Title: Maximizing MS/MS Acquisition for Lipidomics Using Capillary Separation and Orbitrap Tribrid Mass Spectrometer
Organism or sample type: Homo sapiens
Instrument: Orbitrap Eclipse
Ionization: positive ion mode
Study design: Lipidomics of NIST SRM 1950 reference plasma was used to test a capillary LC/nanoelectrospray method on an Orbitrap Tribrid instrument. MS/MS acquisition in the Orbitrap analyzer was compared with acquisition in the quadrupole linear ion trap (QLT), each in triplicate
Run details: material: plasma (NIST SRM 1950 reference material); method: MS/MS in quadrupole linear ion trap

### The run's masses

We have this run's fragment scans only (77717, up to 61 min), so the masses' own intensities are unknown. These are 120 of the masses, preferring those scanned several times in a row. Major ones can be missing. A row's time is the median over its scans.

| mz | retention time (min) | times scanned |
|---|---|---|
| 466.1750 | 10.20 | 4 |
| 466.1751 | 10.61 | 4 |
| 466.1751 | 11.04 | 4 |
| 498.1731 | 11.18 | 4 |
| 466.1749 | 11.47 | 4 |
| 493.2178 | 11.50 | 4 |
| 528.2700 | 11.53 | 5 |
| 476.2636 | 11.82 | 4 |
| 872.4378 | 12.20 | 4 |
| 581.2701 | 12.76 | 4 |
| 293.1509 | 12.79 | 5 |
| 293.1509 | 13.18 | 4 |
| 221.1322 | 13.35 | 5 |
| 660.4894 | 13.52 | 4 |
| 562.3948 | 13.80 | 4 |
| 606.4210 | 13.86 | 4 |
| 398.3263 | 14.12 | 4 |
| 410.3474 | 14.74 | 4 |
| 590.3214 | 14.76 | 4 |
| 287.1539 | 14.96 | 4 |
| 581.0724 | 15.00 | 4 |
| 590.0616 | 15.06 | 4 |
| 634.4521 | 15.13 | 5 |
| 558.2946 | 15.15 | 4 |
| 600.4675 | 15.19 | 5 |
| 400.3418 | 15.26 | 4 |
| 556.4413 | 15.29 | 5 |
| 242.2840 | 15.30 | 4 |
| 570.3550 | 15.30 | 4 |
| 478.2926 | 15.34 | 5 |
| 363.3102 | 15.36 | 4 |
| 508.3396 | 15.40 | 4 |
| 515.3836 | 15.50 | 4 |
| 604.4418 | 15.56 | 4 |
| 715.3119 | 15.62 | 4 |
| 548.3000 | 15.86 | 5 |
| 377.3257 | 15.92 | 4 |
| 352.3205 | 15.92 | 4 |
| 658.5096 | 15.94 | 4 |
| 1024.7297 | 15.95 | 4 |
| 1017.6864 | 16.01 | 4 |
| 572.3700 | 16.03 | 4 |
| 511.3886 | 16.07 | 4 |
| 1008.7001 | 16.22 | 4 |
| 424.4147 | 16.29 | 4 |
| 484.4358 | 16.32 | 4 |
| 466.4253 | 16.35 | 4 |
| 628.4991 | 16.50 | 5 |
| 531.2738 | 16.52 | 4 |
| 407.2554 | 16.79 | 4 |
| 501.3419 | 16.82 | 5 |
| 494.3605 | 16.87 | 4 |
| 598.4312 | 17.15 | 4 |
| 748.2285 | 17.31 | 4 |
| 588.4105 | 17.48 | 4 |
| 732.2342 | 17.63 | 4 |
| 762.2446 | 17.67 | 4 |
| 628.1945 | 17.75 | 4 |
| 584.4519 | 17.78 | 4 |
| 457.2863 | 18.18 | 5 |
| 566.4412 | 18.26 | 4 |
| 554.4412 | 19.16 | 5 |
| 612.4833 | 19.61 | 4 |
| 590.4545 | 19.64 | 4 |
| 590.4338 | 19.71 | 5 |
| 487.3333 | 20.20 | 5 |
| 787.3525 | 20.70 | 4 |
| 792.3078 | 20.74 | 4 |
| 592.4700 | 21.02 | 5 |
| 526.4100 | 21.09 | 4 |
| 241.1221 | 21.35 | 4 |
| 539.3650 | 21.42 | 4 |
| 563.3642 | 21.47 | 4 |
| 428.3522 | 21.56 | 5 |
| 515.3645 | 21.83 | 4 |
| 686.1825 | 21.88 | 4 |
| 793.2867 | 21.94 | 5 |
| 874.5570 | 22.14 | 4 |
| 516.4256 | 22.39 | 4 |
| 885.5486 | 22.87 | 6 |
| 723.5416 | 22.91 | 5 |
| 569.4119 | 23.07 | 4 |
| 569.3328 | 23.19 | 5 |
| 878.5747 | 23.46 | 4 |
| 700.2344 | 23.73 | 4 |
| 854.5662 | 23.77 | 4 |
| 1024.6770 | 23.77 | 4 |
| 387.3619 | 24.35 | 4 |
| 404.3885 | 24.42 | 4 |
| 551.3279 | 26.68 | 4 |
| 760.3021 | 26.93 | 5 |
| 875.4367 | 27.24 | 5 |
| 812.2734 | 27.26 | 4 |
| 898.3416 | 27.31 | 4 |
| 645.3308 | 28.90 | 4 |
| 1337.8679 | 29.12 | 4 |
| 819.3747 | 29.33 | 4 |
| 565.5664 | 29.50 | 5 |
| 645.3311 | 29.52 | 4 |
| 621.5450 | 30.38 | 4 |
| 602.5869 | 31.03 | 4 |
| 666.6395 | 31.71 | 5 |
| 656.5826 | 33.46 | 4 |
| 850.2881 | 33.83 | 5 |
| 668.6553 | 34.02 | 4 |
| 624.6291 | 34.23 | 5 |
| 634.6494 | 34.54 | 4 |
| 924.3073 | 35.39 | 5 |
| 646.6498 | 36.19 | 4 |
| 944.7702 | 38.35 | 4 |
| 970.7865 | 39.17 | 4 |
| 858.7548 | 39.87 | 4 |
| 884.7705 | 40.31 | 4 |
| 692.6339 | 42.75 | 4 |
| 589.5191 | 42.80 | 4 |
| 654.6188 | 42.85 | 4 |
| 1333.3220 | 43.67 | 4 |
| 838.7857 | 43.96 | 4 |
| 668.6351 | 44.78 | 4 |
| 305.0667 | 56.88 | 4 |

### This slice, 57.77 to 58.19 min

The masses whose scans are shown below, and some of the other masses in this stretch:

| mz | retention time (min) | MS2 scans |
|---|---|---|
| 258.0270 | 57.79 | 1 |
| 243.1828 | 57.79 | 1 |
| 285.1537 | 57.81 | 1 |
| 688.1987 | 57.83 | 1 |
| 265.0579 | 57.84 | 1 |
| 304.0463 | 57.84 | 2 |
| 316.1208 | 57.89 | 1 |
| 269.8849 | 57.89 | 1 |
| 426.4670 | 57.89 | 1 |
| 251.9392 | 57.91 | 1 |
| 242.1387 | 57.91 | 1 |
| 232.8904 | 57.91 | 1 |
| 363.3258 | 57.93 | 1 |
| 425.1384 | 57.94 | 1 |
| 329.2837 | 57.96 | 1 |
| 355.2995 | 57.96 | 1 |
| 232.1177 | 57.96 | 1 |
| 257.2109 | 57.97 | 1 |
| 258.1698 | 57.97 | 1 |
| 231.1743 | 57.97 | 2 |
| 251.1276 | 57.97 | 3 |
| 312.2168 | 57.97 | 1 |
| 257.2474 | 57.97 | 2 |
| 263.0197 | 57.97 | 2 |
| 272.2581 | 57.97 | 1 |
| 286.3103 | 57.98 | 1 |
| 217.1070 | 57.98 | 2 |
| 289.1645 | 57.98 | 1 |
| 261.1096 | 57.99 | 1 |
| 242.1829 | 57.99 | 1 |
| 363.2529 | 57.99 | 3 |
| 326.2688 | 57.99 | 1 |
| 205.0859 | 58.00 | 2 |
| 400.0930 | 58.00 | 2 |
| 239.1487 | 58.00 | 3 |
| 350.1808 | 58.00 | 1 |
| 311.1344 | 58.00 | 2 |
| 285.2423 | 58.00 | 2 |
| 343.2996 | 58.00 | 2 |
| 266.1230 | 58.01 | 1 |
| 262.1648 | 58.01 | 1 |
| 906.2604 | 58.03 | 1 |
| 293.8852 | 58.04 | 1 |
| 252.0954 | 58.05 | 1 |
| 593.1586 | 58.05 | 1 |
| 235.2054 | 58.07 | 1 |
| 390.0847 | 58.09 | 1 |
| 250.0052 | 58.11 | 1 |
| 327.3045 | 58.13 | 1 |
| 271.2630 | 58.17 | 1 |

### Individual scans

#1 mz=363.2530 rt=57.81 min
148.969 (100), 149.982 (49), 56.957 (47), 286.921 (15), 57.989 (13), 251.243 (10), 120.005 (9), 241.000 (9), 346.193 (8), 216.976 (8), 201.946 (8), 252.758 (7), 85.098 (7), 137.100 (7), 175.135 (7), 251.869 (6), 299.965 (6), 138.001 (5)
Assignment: Best ion formula, uncertain: C22H35O4+. Some main peaks are unassigned, so the spectrum may be mixed.

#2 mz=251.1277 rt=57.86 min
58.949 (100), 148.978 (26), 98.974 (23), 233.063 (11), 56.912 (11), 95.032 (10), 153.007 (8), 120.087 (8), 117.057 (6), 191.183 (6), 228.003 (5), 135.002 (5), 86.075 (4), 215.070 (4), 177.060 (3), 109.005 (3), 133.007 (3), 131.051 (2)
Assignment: Ion formula C14H19O4+; adduct and structure open. This scan alone may not settle the call. Some main peaks are unassigned, so the spectrum may be mixed.

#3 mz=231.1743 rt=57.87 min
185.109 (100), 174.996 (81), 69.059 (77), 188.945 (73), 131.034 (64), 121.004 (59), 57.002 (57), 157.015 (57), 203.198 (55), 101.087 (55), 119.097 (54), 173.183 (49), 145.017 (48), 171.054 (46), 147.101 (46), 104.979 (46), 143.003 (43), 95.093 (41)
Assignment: Best ion formula, uncertain: C16H23O+. This scan alone may not settle the call. Some main peaks are unassigned, so the spectrum may be mixed.

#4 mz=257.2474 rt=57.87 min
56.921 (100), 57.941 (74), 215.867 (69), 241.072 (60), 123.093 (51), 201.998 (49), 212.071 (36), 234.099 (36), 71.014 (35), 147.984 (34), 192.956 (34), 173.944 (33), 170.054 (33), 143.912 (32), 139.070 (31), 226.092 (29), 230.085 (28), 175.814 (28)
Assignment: Best ion formula, uncertain: C16H33O2+. Some main peaks are unassigned, so the spectrum may be mixed.

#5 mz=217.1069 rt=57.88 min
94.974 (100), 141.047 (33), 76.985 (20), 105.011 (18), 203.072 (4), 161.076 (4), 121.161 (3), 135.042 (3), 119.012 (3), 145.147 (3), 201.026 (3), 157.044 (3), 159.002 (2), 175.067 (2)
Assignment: Best ion formula, uncertain: C10H17O5+. This ion alone may not settle the call. Some main peaks are unassigned, so the spectrum may be mixed.

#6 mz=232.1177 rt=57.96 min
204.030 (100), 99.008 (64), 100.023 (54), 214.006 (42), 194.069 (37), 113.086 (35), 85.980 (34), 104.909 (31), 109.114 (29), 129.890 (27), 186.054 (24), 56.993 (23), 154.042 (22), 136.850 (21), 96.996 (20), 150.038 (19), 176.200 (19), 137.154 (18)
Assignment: Not annotated.

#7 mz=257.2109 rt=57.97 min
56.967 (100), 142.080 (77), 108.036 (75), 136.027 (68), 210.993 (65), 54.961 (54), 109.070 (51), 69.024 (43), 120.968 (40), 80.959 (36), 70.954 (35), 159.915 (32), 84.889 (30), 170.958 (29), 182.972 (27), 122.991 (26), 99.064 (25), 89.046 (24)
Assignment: Unknown.

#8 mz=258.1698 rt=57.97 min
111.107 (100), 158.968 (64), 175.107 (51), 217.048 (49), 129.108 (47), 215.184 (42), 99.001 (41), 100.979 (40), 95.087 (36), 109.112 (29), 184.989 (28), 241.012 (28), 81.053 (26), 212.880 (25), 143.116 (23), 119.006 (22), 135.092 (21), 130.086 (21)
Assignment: No annotation.

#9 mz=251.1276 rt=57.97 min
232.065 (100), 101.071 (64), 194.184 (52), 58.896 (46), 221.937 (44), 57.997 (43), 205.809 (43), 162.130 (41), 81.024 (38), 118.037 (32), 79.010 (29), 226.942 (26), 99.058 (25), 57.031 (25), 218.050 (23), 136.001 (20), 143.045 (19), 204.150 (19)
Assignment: Ion formula C14H19O4+; adduct and structure open. This scan alone may not settle the call. Some main peaks are unassigned, so the spectrum may be mixed.

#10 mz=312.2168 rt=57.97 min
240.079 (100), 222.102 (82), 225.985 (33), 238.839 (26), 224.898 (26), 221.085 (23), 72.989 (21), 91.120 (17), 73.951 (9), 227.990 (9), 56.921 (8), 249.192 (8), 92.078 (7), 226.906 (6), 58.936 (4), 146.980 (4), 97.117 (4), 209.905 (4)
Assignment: Best ion formula, uncertain: C17H30NO4+. Some main peaks are unassigned, so the spectrum may be mixed.

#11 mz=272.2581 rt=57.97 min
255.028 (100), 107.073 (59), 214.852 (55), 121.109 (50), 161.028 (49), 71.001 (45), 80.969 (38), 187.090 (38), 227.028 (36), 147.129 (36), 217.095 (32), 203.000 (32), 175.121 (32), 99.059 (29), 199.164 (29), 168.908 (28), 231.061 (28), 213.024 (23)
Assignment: Best ion formula, uncertain: C16H34NO2+. Some main peaks are unassigned, so the spectrum may be mixed.

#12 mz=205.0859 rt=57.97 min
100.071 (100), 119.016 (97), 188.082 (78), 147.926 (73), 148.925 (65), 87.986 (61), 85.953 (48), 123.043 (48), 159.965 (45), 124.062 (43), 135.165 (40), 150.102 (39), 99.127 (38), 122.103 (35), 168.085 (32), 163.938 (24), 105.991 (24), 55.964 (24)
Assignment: Best ion formula, uncertain: C12H13O3+. Some main peaks are unassigned, so the spectrum may be mixed.

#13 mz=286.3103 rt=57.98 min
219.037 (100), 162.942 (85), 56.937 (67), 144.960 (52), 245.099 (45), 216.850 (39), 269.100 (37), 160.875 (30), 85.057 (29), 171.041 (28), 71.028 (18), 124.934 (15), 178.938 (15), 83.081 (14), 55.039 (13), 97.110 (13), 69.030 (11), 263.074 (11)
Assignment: Best ion formula, uncertain: C18H40NO+. Some main peaks are unassigned, so the spectrum may be mixed.

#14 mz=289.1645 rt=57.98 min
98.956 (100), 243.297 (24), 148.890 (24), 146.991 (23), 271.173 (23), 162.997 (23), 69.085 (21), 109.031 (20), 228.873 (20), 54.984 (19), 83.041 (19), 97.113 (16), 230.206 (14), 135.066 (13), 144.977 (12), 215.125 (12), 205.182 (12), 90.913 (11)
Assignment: Unknown.

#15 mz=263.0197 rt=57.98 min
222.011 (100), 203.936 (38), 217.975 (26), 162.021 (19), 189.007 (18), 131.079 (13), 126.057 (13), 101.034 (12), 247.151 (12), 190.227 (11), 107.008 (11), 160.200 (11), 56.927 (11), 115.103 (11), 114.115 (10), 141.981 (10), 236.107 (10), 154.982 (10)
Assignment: Unknown.

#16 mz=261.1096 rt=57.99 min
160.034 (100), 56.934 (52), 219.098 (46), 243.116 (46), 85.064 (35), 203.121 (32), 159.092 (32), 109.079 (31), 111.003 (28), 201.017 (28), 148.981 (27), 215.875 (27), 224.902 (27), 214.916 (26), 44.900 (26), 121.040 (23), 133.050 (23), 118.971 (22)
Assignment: Losses from the precursor: C2H2O to 219.098.

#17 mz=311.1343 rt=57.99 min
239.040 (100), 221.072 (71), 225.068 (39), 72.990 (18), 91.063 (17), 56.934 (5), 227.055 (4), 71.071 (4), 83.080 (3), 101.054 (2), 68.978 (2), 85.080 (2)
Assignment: Likely siloxane background ion. This scan alone may not settle the call. Confidence 0.93.

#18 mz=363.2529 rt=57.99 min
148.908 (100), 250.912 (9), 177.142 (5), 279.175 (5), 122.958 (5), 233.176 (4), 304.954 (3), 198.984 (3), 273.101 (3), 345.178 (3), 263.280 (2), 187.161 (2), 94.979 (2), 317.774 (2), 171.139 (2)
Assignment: Best ion formula, uncertain: C22H35O4+. Some main peaks are unassigned, so the spectrum may be mixed.

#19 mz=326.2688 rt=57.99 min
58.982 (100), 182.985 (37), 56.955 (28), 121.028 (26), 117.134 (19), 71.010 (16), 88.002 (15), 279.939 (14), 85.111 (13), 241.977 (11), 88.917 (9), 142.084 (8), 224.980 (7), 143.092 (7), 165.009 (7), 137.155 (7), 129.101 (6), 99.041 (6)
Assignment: Best ion formula, uncertain: C19H36NO3+. Some main peaks are unassigned, so the spectrum may be mixed.

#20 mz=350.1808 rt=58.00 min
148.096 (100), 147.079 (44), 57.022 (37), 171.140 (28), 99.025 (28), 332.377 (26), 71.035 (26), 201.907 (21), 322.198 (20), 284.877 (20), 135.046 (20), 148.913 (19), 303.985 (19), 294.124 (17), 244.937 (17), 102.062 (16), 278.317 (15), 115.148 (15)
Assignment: No annotation.

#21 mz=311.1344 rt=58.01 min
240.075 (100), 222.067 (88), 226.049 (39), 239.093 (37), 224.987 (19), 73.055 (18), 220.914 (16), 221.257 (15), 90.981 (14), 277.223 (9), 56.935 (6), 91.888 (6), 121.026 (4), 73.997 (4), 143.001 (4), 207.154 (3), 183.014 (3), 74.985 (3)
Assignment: Likely siloxane background ion. This scan alone may not settle the call. Confidence 0.93.

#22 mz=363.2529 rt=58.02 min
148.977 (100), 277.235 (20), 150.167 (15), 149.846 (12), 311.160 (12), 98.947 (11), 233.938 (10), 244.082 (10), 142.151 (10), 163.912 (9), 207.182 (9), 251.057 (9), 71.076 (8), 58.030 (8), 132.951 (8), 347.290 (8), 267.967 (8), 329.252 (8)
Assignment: Best ion formula, uncertain: C22H35O4+. Some main peaks are unassigned, so the spectrum may be mixed.

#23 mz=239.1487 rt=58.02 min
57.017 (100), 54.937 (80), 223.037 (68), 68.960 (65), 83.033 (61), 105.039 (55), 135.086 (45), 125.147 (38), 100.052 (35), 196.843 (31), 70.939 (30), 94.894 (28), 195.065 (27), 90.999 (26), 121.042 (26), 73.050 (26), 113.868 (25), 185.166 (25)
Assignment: Unassigned.

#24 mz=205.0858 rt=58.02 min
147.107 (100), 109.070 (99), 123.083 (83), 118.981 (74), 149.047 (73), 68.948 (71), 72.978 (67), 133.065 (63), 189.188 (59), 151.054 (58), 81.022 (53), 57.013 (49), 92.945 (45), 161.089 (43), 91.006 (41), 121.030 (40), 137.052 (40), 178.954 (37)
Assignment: Best ion formula, uncertain: C12H13O3+. Some main peaks are unassigned, so the spectrum may be mixed.

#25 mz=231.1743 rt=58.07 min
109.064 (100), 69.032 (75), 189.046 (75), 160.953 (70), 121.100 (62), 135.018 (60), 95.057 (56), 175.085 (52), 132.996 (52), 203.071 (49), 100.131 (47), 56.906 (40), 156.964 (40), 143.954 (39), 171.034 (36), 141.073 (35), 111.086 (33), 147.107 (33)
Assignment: Best ion formula, uncertain: C16H23O+. Some main peaks are unassigned, so the spectrum may be mixed.

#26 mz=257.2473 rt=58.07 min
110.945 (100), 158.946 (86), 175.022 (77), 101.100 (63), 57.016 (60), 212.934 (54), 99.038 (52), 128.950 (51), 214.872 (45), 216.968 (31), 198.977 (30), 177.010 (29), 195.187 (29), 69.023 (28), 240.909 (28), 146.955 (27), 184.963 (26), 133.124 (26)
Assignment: Best ion formula, uncertain: C16H33O2+. Some main peaks are unassigned, so the spectrum may be mixed.

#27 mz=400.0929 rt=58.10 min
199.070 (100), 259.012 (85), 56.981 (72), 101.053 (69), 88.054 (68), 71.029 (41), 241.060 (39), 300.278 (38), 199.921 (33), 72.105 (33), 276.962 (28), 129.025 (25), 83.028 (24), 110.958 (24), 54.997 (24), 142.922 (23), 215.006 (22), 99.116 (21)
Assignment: Unknown.

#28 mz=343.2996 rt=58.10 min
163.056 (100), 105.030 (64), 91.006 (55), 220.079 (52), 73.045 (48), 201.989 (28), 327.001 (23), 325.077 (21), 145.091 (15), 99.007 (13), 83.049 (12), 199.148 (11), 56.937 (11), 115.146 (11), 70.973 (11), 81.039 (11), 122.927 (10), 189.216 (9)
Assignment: Unknown.

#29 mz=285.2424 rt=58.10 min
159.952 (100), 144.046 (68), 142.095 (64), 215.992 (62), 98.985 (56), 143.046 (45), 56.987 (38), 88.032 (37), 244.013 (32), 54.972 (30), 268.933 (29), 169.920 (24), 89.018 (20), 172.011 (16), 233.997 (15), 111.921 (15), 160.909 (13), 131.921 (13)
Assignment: Best ion formula, uncertain: C17H33O3+. Some main peaks are unassigned, so the spectrum may be mixed.

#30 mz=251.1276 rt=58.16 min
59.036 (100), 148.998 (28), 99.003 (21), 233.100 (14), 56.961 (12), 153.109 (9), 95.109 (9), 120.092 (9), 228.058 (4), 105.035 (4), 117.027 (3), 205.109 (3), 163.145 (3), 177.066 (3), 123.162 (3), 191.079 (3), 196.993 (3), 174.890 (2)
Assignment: Ion formula C14H19O4+; adduct and structure open. This scan alone may not settle the call. Some main peaks are unassigned, so the spectrum may be mixed.

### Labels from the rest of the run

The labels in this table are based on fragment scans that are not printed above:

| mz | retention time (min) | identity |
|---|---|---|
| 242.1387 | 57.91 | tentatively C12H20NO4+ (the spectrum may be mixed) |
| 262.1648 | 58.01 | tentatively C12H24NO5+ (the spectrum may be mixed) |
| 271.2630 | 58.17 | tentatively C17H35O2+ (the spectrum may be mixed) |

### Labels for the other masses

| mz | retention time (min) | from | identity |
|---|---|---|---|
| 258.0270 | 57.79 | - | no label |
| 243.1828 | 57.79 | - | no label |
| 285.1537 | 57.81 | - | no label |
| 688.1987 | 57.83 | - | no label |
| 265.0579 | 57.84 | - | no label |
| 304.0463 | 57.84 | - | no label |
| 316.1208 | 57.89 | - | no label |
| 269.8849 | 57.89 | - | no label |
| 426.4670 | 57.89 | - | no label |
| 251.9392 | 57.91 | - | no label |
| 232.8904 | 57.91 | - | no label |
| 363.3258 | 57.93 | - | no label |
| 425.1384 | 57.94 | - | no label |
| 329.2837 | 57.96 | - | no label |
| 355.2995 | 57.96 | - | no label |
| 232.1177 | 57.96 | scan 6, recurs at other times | no label (perhaps background, or a peak's tail) |
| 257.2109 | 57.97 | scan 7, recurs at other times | no label (perhaps background, or a peak's tail) |
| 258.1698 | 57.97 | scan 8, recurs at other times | no label (perhaps background, or a peak's tail) |
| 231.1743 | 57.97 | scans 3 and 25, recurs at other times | tentatively C16H23O+ (the spectrum may be mixed) (perhaps background, or a peak's tail) |
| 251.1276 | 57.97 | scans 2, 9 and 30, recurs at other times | probably C14H19O4+ (the spectrum may be mixed) (perhaps background, or a peak's tail) |
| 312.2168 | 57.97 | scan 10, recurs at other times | tentatively C17H30NO4+ (the spectrum may be mixed) (perhaps background, or a peak's tail) |
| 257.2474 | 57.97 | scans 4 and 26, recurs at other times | tentatively C16H33O2+ (the spectrum may be mixed) (perhaps background, or a peak's tail) |
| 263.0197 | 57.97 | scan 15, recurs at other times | no label (perhaps background, or a peak's tail) |
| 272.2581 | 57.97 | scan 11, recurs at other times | tentatively C16H34NO2+ (the spectrum may be mixed) (perhaps background, or a peak's tail) |
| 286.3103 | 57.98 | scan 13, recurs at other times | tentatively C18H40NO+ (the spectrum may be mixed) (perhaps background, or a peak's tail) |
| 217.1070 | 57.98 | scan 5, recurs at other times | tentatively C10H17O5+ (the spectrum may be mixed) (perhaps background, or a peak's tail) |
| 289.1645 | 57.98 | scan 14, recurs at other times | no label (perhaps background, or a peak's tail) |
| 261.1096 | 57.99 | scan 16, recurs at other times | no label (perhaps background, or a peak's tail) |
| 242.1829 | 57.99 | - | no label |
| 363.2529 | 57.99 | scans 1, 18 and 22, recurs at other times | tentatively C22H35O4+ (the spectrum may be mixed) (perhaps background, or a peak's tail) |
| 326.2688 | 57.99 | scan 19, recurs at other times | tentatively C19H36NO3+ (the spectrum may be mixed) (perhaps background, or a peak's tail) |
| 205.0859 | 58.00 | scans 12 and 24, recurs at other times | tentatively C12H13O3+ (the spectrum may be mixed) (perhaps background, or a peak's tail) |
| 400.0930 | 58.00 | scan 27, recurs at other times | no label (perhaps background, or a peak's tail) |
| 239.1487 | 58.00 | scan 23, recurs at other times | no label (perhaps background, or a peak's tail) |
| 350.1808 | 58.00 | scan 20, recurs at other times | no label (perhaps background, or a peak's tail) |
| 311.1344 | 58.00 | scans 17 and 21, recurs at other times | probably a siloxane background ion (perhaps background, or a peak's tail) |
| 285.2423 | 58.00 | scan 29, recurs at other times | tentatively C17H33O3+ (the spectrum may be mixed) (perhaps background, or a peak's tail) |
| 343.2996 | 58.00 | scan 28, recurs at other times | no label (perhaps background, or a peak's tail) |
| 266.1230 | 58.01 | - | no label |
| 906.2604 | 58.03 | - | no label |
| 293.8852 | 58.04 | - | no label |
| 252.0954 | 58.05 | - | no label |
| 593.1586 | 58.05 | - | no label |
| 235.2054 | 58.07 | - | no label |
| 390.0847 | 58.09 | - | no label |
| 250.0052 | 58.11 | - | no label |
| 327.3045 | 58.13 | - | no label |